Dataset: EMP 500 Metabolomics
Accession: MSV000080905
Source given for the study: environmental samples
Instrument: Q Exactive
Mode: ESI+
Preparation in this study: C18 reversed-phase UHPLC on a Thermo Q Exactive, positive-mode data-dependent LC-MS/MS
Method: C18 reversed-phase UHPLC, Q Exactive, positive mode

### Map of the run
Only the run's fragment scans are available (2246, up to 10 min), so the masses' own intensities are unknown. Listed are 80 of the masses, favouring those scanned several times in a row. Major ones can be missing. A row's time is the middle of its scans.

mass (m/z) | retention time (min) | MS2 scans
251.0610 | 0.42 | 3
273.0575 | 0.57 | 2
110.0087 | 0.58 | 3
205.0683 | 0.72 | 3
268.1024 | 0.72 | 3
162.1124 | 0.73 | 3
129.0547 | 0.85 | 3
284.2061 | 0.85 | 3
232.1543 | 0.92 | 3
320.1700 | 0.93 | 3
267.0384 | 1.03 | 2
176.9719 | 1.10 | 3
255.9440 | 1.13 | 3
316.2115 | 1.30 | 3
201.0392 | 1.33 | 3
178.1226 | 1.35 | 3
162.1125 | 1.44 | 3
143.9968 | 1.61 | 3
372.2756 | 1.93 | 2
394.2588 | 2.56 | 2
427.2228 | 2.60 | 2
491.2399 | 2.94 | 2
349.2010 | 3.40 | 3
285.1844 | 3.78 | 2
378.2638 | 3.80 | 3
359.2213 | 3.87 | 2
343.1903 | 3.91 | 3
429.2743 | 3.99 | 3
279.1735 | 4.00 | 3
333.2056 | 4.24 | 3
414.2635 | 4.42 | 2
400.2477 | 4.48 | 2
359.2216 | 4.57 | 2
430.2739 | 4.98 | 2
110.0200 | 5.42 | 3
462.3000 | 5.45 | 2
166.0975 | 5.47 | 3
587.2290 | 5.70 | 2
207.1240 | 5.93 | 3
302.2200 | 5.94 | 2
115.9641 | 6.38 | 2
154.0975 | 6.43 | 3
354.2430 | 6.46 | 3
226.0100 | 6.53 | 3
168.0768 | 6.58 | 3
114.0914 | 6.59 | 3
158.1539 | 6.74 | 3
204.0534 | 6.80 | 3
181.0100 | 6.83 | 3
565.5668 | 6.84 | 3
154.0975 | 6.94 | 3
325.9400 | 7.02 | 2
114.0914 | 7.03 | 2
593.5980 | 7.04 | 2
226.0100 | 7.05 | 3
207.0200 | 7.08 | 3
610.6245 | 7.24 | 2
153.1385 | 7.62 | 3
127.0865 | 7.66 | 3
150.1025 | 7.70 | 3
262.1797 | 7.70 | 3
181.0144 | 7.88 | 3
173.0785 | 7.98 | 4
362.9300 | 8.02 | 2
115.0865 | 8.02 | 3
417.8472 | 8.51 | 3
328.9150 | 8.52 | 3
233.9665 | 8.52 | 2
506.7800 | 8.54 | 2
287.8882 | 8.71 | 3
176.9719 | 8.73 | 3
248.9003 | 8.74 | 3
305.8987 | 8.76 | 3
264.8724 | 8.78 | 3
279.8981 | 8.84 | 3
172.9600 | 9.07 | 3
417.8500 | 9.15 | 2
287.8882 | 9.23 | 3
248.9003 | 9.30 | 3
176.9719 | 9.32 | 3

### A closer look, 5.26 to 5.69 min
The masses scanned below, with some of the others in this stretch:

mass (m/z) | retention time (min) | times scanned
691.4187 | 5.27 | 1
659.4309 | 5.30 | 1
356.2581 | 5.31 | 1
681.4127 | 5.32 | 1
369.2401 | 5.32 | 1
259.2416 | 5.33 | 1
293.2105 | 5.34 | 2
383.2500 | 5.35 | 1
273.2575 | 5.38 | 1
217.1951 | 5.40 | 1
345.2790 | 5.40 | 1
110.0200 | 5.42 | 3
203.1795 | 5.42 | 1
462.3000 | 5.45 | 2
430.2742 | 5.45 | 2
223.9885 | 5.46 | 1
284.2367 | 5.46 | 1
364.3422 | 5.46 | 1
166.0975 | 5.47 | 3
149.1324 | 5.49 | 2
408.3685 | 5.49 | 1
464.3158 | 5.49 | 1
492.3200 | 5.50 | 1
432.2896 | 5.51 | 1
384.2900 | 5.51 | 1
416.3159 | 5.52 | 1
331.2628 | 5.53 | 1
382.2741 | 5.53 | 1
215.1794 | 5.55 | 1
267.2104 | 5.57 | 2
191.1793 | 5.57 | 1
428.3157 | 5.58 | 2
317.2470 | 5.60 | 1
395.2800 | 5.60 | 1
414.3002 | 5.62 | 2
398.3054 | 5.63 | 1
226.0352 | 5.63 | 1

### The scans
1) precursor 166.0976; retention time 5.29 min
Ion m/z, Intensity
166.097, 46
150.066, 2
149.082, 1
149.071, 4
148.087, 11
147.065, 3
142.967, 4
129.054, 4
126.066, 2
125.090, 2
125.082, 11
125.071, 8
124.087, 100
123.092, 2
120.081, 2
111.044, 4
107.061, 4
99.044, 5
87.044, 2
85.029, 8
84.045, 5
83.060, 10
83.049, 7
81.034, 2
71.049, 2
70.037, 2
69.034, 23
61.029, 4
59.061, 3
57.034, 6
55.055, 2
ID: Ion C8H12N3O+, likely [M+H]+ of C8H11N3O; structure open.
Fragment ions: 57.034 C3H5O+ | 69.034 C4H5O+ loss of C4H7N3 | 83.049 C5H7O+ loss of C3H5N3 | 83.060 C4H7N2+ loss of C4H5NO | 84.045 C4H6NO+ loss of C4H6N2 | 124.087 C6H10N3+ loss of C2H2O | 125.071 C6H9N2O+ loss of C2H3N | 148.087 C8H10N3+ loss of H2O | 149.071 C8H9N2O+ loss of NH3 | 166.097 precursor

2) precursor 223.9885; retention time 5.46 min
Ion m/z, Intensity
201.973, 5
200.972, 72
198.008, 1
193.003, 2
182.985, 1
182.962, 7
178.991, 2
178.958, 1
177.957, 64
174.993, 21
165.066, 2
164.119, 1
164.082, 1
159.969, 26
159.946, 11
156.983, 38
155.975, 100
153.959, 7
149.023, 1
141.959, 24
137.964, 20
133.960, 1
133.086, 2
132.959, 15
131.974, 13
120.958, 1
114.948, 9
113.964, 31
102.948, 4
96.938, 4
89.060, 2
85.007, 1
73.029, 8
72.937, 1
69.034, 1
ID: Reads as inorganic or metal-containing ion.

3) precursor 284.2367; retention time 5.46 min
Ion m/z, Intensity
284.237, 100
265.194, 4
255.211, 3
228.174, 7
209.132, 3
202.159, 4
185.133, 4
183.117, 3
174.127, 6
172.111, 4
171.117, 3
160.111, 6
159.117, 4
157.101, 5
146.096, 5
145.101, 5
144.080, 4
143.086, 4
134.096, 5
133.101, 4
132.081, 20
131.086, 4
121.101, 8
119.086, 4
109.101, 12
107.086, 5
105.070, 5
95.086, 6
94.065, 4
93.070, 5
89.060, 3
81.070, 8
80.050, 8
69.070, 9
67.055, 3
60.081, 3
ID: Best ion formula, uncertain: C20H30N+.
Fragment ions: 60.081 C3H10N+ | 67.055 C5H7+ | 69.070 C5H9+ | 80.050 C5H6N+ | 81.070 C6H9+ | 93.070 C7H9+ | 94.065 C6H8N+ | 95.086 C7H11+ | 105.070 C8H9+ | 107.086 C8H11+ | 109.101 C8H13+ | 119.086 C9H11+ | 121.101 C9H13+ | 132.081 C9H10N+ | 133.101 C10H13+ | 134.096 C9H12N+ | 143.086 C11H11+ | 144.080 C10H10N+ | 146.096 C10H12N+ | 157.101 C12H13+ | 159.117 C12H15+ | 160.111 C11H14N+ | 171.117 C13H15+ | 174.127 C12H16N+ | 183.117 C14H15+ | 185.133 C14H17+ loss of C6H13N | 202.159 C14H20N+ loss of C6H10 | 228.174 C16H22N+ loss of C4H8 | 255.211 C19H27+ loss of CH3N | 284.237 precursor

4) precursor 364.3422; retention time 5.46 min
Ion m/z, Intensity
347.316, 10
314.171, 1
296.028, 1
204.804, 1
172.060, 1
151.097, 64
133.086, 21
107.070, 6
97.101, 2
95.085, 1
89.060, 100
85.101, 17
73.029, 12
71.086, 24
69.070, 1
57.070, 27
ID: Likely 2-[2-(2-tetradecoxyethoxy)ethoxy]ethanol, CCCCCCCCCCCCCCOCCOCCOCCO or a close isomer (C20H42O4, [M+NH4]+). Class: Organooxygen compounds.
Fragment ions: 57.070 C4H9+ | 71.086 C5H11+ | 73.029 C3H5O2+ | 85.101 C6H13+ | 107.070 C4H11O3+ | 151.097 C6H15O4+ | 347.316 C20H43O4+ loss of NH3

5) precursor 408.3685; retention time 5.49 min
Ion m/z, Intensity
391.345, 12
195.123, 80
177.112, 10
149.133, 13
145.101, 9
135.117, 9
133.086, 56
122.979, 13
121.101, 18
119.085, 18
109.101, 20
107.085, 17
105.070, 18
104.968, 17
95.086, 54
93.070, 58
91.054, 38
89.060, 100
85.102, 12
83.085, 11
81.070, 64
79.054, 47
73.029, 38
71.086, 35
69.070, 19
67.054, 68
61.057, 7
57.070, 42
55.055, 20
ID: [M+NH4]+ of C22H46O5; a weak lead is 1-[2-[2-[2-(2-methoxyethoxy)ethoxy]ethoxy]ethoxy]tridecane, CCCCCCCCCCCCCOCCOCCOCCOCCOC or something close to it. A better scan would help confirm this.
Fragment ions: 55.055 C4H7+ | 57.070 C4H9+ | 67.054 C5H7+ | 69.070 C5H9+ | 71.086 C5H11+ | 73.029 C3H5O2+ | 79.054 C6H7+ | 81.070 C6H9+ | 83.085 C6H11+ | 85.102 C6H13+ | 91.054 C7H7+ | 93.070 C7H9+ | 95.086 C7H11+ | 105.070 C8H9+ | 107.085 C8H11+ | 109.101 C8H13+ | 119.085 C9H11+ | 121.101 C9H13+ | 135.117 C10H15+ | 149.133 C11H17+ | 195.123 C8H19O5+

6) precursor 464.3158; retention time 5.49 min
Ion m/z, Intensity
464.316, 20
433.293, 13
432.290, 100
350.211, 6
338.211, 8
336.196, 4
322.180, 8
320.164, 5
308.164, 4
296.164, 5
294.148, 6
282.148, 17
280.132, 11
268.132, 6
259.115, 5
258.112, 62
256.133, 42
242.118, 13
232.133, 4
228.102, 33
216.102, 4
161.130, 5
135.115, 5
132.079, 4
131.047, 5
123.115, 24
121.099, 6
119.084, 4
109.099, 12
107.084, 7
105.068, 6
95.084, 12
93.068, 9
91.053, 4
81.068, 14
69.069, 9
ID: Best ion formula, uncertain: C30H42NO3+. A better scan would help confirm this.
Fragment ions: 216.102 C13H14NO2+ | 228.102 C14H14NO2+ | 232.133 C14H18NO2+ | 242.118 C15H16NO2+ | 256.133 C16H18NO2+ | 258.112 C15H16NO3+ | 268.132 C17H18NO2+ | 280.132 C18H18NO2+ | 282.148 C18H20NO2+ | 294.148 C19H20NO2+ | 296.164 C19H22NO2+ | 308.164 C20H22NO2+ | 320.164 C21H22NO2+ | 322.180 C21H24NO2+ | 338.211 C22H28NO2+ | 350.211 C23H28NO2+ | 432.290 C29H38NO2+ loss of CH4O | 464.316 precursor
Candidates for C30H41NO3 [M+H]+, with the chance of each: 7% COC(=O)C(Cc1ccccc1)NC(=O)CCCCC1(C)c2ccc(C(C)C)cc2CCC1C | 3% CC(=O)C1CCC2C3CCC4=CC(OC(=O)C(N)Cc5ccccc5)CCC4(C)C3CCC12C | 90% other

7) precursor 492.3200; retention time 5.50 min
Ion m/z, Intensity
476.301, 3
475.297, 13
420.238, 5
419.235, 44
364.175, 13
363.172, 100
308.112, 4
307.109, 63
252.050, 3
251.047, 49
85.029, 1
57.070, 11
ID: Tentatively bis(2,4-ditert-butylphenyl) hydrogen phosphate, CC(C)(C)c1ccc(OP(=O)(O)Oc2ccc(C(C)(C)C)cc2C(C)(C)C)c(C(C)(C)C)c1 (C28H43O4P, [M+NH4]+).
Fragment ions: 57.070 C4H9+ | 251.047 C12H12O4P+ | 307.109 C16H20O4P+ | 363.172 C20H28O4P+ | 419.235 C24H36O4P+ loss of C4H11N | 475.297 C28H44O4P+ loss of NH3
Candidates for C28H43O4P [M+NH4]+, with the chance of each: 64% bis(2,4-ditert-butylphenyl) hydrogen phosphate, CC(C)(C)c1ccc(OP(=O)(O)Oc2ccc(C(C)(C)C)cc2C(C)(C)C)c(C(C)(C)C)c1 | 4% bis(2,6-ditert-butylphenyl) hydrogen phosphate, CC(C)(C)c1cccc(C(C)(C)C)c1OP(=O)(O)Oc1c(C(C)(C)C)cccc1C(C)(C)C | 3% bis(3,5-ditert-butylphenyl) hydrogen phosphate, CC(C)(C)c1cc(OP(=O)(O)Oc2cc(C(C)(C)C)cc(C(C)(C)C)c2)cc(C(C)(C)C)c1 | 29% other

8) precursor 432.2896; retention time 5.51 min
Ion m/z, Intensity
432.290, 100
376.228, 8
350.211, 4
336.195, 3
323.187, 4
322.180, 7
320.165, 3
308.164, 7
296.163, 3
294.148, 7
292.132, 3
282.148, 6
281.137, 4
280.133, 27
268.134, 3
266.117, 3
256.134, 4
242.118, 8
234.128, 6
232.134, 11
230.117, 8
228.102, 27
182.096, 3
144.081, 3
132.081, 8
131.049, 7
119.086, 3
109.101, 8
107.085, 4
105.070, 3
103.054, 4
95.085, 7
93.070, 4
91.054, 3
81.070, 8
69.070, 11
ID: Neutral losses: C4H8 to 376.228. Tentative formulas, best first: C29H38NO2+, score 0.85. Assuming C29H38NO2+: fragment formulas: 376.228 C25H30NO2+, 350.211 C23H28NO2+, 336.195 C22H26NO2+, 322.180 C21H24NO2+, 320.165 C21H22NO2+, 308.164 C20H22NO2+, 296.163 C19H22NO2+, 294.148 C19H20NO2+, 292.132 C19H18NO2+, 282.148 C18H20NO2+, 280.133 C18H18NO2+, 268.134 C17H18NO2+, 266.117 C17H16NO2+, 256.134 C16H18NO2+, 242.118 C15H16NO2+, 234.128 C17H16N+, 232.134 C14H18NO2+, 230.117 C14H16NO2+, 228.102 C14H14NO2+, 182.096 C13H12N+, 144.081 C10H10N+, 132.081 C9H10N+, 131.049 C9H7O+, 119.086 C9H11+, 109.101 C8H13+, 107.085 C8H11+, 105.070 C8H9+, 103.054 C8H7+, 95.085 C7H11+, 93.070 C7H9+, 91.054 C7H7+, 81.070 C6H9+, 69.070 C5H9+.

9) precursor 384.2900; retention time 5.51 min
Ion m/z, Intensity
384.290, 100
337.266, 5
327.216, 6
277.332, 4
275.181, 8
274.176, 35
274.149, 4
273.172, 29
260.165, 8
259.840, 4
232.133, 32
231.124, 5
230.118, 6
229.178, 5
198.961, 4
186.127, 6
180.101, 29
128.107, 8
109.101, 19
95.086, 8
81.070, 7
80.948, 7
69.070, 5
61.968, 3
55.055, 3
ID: Best ion formula, uncertain: C25H38NO2+. A better scan would help confirm this.
Fragment ions: 55.055 C4H7+ | 69.070 C5H9+ | 81.070 C6H9+ | 95.086 C7H11+ | 109.101 C8H13+ | 128.107 C7H14NO+ | 180.101 C10H14NO2+ | 186.127 C13H16N+ | 230.118 C14H16NO2+ | 232.133 C14H18NO2+ | 260.165 C16H22NO2+ | 273.172 C17H23NO2+• | 384.290 precursor

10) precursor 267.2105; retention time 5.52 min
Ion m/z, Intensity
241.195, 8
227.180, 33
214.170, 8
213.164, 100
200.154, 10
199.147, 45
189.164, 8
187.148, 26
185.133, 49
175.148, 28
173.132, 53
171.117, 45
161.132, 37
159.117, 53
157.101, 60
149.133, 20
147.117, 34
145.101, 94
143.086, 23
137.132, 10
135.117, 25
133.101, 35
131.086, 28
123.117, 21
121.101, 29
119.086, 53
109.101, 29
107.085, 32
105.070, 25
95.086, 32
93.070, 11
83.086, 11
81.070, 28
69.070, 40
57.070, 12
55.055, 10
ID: Ion formula C20H27+; adduct and structure open.
Fragment ions: 55.055 C4H7+ | 57.070 C4H9+ | 69.070 C5H9+ | 81.070 C6H9+ | 83.086 C6H11+ | 93.070 C7H9+ | 95.086 C7H11+ | 105.070 C8H9+ | 107.085 C8H11+ | 109.101 C8H13+ | 119.086 C9H11+ | 121.101 C9H13+ | 123.117 C9H15+ | 133.101 C10H13+ | 135.117 C10H15+ | 137.132 C10H17+ | 143.086 C11H11+ | 147.117 C11H15+ | 149.133 C11H17+ | 157.101 C12H13+ | 159.117 C12H15+ | 161.132 C12H17+ | 171.117 C13H15+ loss of C7H12 | 173.132 C13H17+ loss of C7H10 | 175.148 C13H19+ loss of C7H8 | 185.133 C14H17+ loss of C6H10 | 187.148 C14H19+ loss of C6H8 | 189.164 C14H21+ loss of C6H6 | 199.147 C15H19+ loss of C5H8 | 213.164 C16H21+ loss of C4H6 | 227.180 C17H23+ loss of C3H4 | 241.195 C18H25+ loss of C2H2

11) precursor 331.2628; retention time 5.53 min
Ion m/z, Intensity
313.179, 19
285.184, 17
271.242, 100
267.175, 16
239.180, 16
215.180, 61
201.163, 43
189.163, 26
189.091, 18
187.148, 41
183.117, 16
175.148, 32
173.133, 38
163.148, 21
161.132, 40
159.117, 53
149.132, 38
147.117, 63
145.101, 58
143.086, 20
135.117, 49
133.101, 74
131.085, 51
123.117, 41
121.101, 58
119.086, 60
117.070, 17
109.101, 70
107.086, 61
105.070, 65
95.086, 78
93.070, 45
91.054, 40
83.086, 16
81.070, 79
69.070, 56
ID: Ion formula C22H35O2+; adduct and structure open.
Fragment ions: 69.070 C5H9+ | 81.070 C6H9+ | 83.086 C6H11+ | 91.054 C7H7+ | 93.070 C7H9+ | 95.086 C7H11+ | 105.070 C8H9+ | 107.086 C8H11+ | 109.101 C8H13+ | 117.070 C9H9+ | 119.086 C9H11+ | 121.101 C9H13+ | 123.117 C9H15+ | 133.101 C10H13+ | 135.117 C10H15+ | 143.086 C11H11+ | 147.117 C11H15+ | 149.132 C11H17+ | 159.117 C12H15+ | 161.132 C12H17+ | 163.148 C12H19+ | 173.133 C13H17+ | 175.148 C13H19+ | 187.148 C14H19+ | 189.091 C12H13O2+ | 189.163 C14H21+ | 201.163 C15H21+ | 215.180 C16H23+ | 271.242 C20H31+ loss of C2H4O2

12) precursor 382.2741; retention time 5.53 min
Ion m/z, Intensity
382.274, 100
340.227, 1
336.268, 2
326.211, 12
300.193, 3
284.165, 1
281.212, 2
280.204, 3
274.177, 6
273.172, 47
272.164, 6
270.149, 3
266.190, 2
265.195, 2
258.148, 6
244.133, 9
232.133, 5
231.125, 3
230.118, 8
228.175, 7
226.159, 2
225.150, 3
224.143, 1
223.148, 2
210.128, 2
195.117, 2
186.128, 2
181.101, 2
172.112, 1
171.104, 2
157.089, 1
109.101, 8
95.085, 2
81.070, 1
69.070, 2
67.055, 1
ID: Best ion formula, uncertain: C25H36NO2+.
Fragment ions: 69.070 C5H9+ | 109.101 C8H13+ | 186.128 C13H16N+ | 226.159 C16H20N+ | 228.175 C16H22N+ | 230.118 C14H16NO2+ | 232.133 C14H18NO2+ | 244.133 C15H18NO2+ | 258.148 C16H20NO2+ | 270.149 C17H20NO2+ | 272.164 C17H22NO2+ | 273.172 C17H23NO2+• | 326.211 C21H28NO2+ loss of C4H8 | 336.268 C24H34N+ loss of CH2O2 | 382.274 precursor

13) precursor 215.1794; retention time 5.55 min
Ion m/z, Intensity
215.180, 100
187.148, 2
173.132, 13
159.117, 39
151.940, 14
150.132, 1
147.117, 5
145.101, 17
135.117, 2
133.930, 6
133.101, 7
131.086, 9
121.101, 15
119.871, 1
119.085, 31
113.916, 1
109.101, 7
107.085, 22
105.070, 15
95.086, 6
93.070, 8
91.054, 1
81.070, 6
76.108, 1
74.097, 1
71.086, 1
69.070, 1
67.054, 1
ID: Ion formula C16H23+; adduct and structure open.
Fragment ions: 81.070 C6H9+ | 93.070 C7H9+ | 95.086 C7H11+ | 105.070 C8H9+ | 107.085 C8H11+ | 109.101 C8H13+ | 119.085 C9H11+ loss of C7H12 | 121.101 C9H13+ loss of C7H10 | 133.101 C10H13+ loss of C6H10 | 135.117 C10H15+ loss of C6H8 | 147.117 C11H15+ loss of C5H8 | 159.117 C12H15+ loss of C4H8 | 173.132 C13H17+ loss of C3H6 | 187.148 C14H19+ loss of C2H4 | 215.180 precursor

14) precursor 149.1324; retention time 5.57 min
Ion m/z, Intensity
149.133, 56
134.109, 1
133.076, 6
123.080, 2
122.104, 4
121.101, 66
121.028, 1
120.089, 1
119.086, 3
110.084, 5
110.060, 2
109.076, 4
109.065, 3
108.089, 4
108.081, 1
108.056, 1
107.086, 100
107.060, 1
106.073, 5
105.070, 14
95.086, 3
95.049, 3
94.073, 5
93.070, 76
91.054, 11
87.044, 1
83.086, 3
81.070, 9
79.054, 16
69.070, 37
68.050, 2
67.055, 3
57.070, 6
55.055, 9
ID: Ion formula C11H17+; adduct and structure open.
Fragment ions: 55.055 C4H7+ loss of C7H10 | 57.070 C4H9+ loss of C7H8 | 69.070 C5H9+ loss of C6H8 | 79.054 C6H7+ loss of C5H10 | 81.070 C6H9+ loss of C5H8 | 91.054 C7H7+ loss of C4H10 | 93.070 C7H9+ loss of C4H8 | 105.070 C8H9+ loss of C3H8 | 107.086 C8H11+ loss of C3H6 | 121.101 C9H13+ loss of C2H4 | 149.133 precursor

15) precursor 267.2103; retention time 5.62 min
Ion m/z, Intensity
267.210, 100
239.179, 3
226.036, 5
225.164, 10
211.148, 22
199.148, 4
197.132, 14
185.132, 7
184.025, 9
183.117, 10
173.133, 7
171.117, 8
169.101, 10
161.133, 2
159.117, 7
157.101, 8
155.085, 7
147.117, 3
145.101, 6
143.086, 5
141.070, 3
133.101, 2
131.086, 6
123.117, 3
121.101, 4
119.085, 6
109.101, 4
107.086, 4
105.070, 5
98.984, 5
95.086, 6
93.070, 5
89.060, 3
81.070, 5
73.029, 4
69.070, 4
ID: Ion formula C20H27+; adduct and structure open.
Fragment ions: 69.070 C5H9+ | 81.070 C6H9+ | 93.070 C7H9+ | 95.086 C7H11+ | 105.070 C8H9+ | 107.086 C8H11+ | 109.101 C8H13+ | 119.085 C9H11+ | 121.101 C9H13+ | 123.117 C9H15+ | 133.101 C10H13+ | 141.070 C11H9+ | 143.086 C11H11+ | 147.117 C11H15+ | 155.085 C12H11+ | 157.101 C12H13+ | 159.117 C12H15+ | 161.133 C12H17+ | 169.101 C13H13+ loss of C7H14 | 171.117 C13H15+ loss of C7H12 | 173.133 C13H17+ loss of C7H10 | 183.117 C14H15+ loss of C6H12 | 185.132 C14H17+ loss of C6H10 | 197.132 C15H17+ loss of C5H10 | 199.148 C15H19+ loss of C5H8 | 211.148 C16H19+ loss of C4H8 | 225.164 C17H21+ loss of C3H6 | 239.179 C18H23+ loss of C2H4 | 267.210 precursor

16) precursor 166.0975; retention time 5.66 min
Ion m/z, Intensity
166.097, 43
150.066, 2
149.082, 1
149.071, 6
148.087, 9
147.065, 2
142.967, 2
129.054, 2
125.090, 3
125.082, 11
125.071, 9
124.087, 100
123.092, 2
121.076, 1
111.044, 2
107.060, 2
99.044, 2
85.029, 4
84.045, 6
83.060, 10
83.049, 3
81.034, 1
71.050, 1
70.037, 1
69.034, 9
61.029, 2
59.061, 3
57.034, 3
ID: Ion C8H12N3O+, likely [M+H]+ of C8H11N3O; structure open.
Fragment ions: 69.034 C4H5O+ loss of C4H7N3 | 83.060 C4H7N2+ loss of C4H5NO | 84.045 C4H6NO+ loss of C4H6N2 | 124.087 C6H10N3+ loss of C2H2O | 125.071 C6H9N2O+ loss of C2H3N | 148.087 C8H10N3+ loss of H2O | 149.071 C8H9N2O+ loss of NH3 | 166.097 precursor
Candidates for C8H11N3O [M+H]+, with the chance of each: 9% N-(2,5-dimethylpyrimidin-4-yl)acetamide, CC(=O)Nc1nc(C)ncc1C (in silico) | 4% CC(=O)Nc1cnc(C)nc1C (in silico) | 4% CC(=O)Nc1nc(C)cnc1C (in silico) | 83% other

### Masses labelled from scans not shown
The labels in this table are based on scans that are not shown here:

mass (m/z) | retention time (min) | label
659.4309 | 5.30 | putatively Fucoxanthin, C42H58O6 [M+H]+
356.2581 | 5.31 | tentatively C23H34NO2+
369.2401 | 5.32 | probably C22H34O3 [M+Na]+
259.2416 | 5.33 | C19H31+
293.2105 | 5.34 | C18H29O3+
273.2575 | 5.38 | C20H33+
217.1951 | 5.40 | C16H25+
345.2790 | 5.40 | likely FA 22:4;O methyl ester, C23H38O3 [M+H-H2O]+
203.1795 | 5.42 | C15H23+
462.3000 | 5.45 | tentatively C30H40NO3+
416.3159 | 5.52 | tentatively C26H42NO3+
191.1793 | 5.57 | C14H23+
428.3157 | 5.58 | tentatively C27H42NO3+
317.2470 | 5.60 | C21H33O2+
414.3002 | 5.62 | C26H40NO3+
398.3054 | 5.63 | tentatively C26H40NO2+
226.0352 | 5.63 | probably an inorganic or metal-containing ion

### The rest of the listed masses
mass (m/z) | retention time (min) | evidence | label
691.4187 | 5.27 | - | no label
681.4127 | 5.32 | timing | probably [M+Na]+ of the molecule that gives 659.4309 (putatively Fucoxanthin)
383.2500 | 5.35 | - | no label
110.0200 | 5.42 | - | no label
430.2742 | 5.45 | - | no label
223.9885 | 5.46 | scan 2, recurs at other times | probably an inorganic or metal-containing ion (perhaps background, or a peak's tail)
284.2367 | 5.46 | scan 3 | tentatively C20H30N+
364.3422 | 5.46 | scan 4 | likely 2-[2-(2-tetradecoxyethoxy)ethoxy]ethanol or an isomer, C20H42O4 [M+NH4]+, usually a lab contaminant
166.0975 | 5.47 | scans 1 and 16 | probably C8H11N3O [M+H]+
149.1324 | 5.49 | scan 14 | C11H17+
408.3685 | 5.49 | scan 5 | tentatively 1-[2-[2-[2-(2-methoxyethoxy)ethoxy]ethoxy]ethoxy]tridecane or an isomer, C22H46O5 [M+NH4]+, usually a lab contaminant
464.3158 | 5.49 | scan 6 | tentatively C30H42NO3+
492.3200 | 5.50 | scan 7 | tentatively bis(2,4-ditert-butylphenyl) hydrogen phosphate, C28H43O4P [M+NH4]+, usually a lab contaminant
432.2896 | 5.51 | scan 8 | no label
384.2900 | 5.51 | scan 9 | tentatively C25H38NO2+
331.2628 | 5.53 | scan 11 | C22H35O2+
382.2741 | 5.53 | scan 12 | tentatively C25H36NO2+
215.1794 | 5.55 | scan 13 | C16H23+
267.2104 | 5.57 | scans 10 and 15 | C20H27+
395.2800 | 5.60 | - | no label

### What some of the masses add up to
- At 5.30 min, 2 masses probably come from one molecule, putatively Fucoxanthin (C42H58O6): 659.4309 [M+H]+ and 681.4127 [M+Na]+.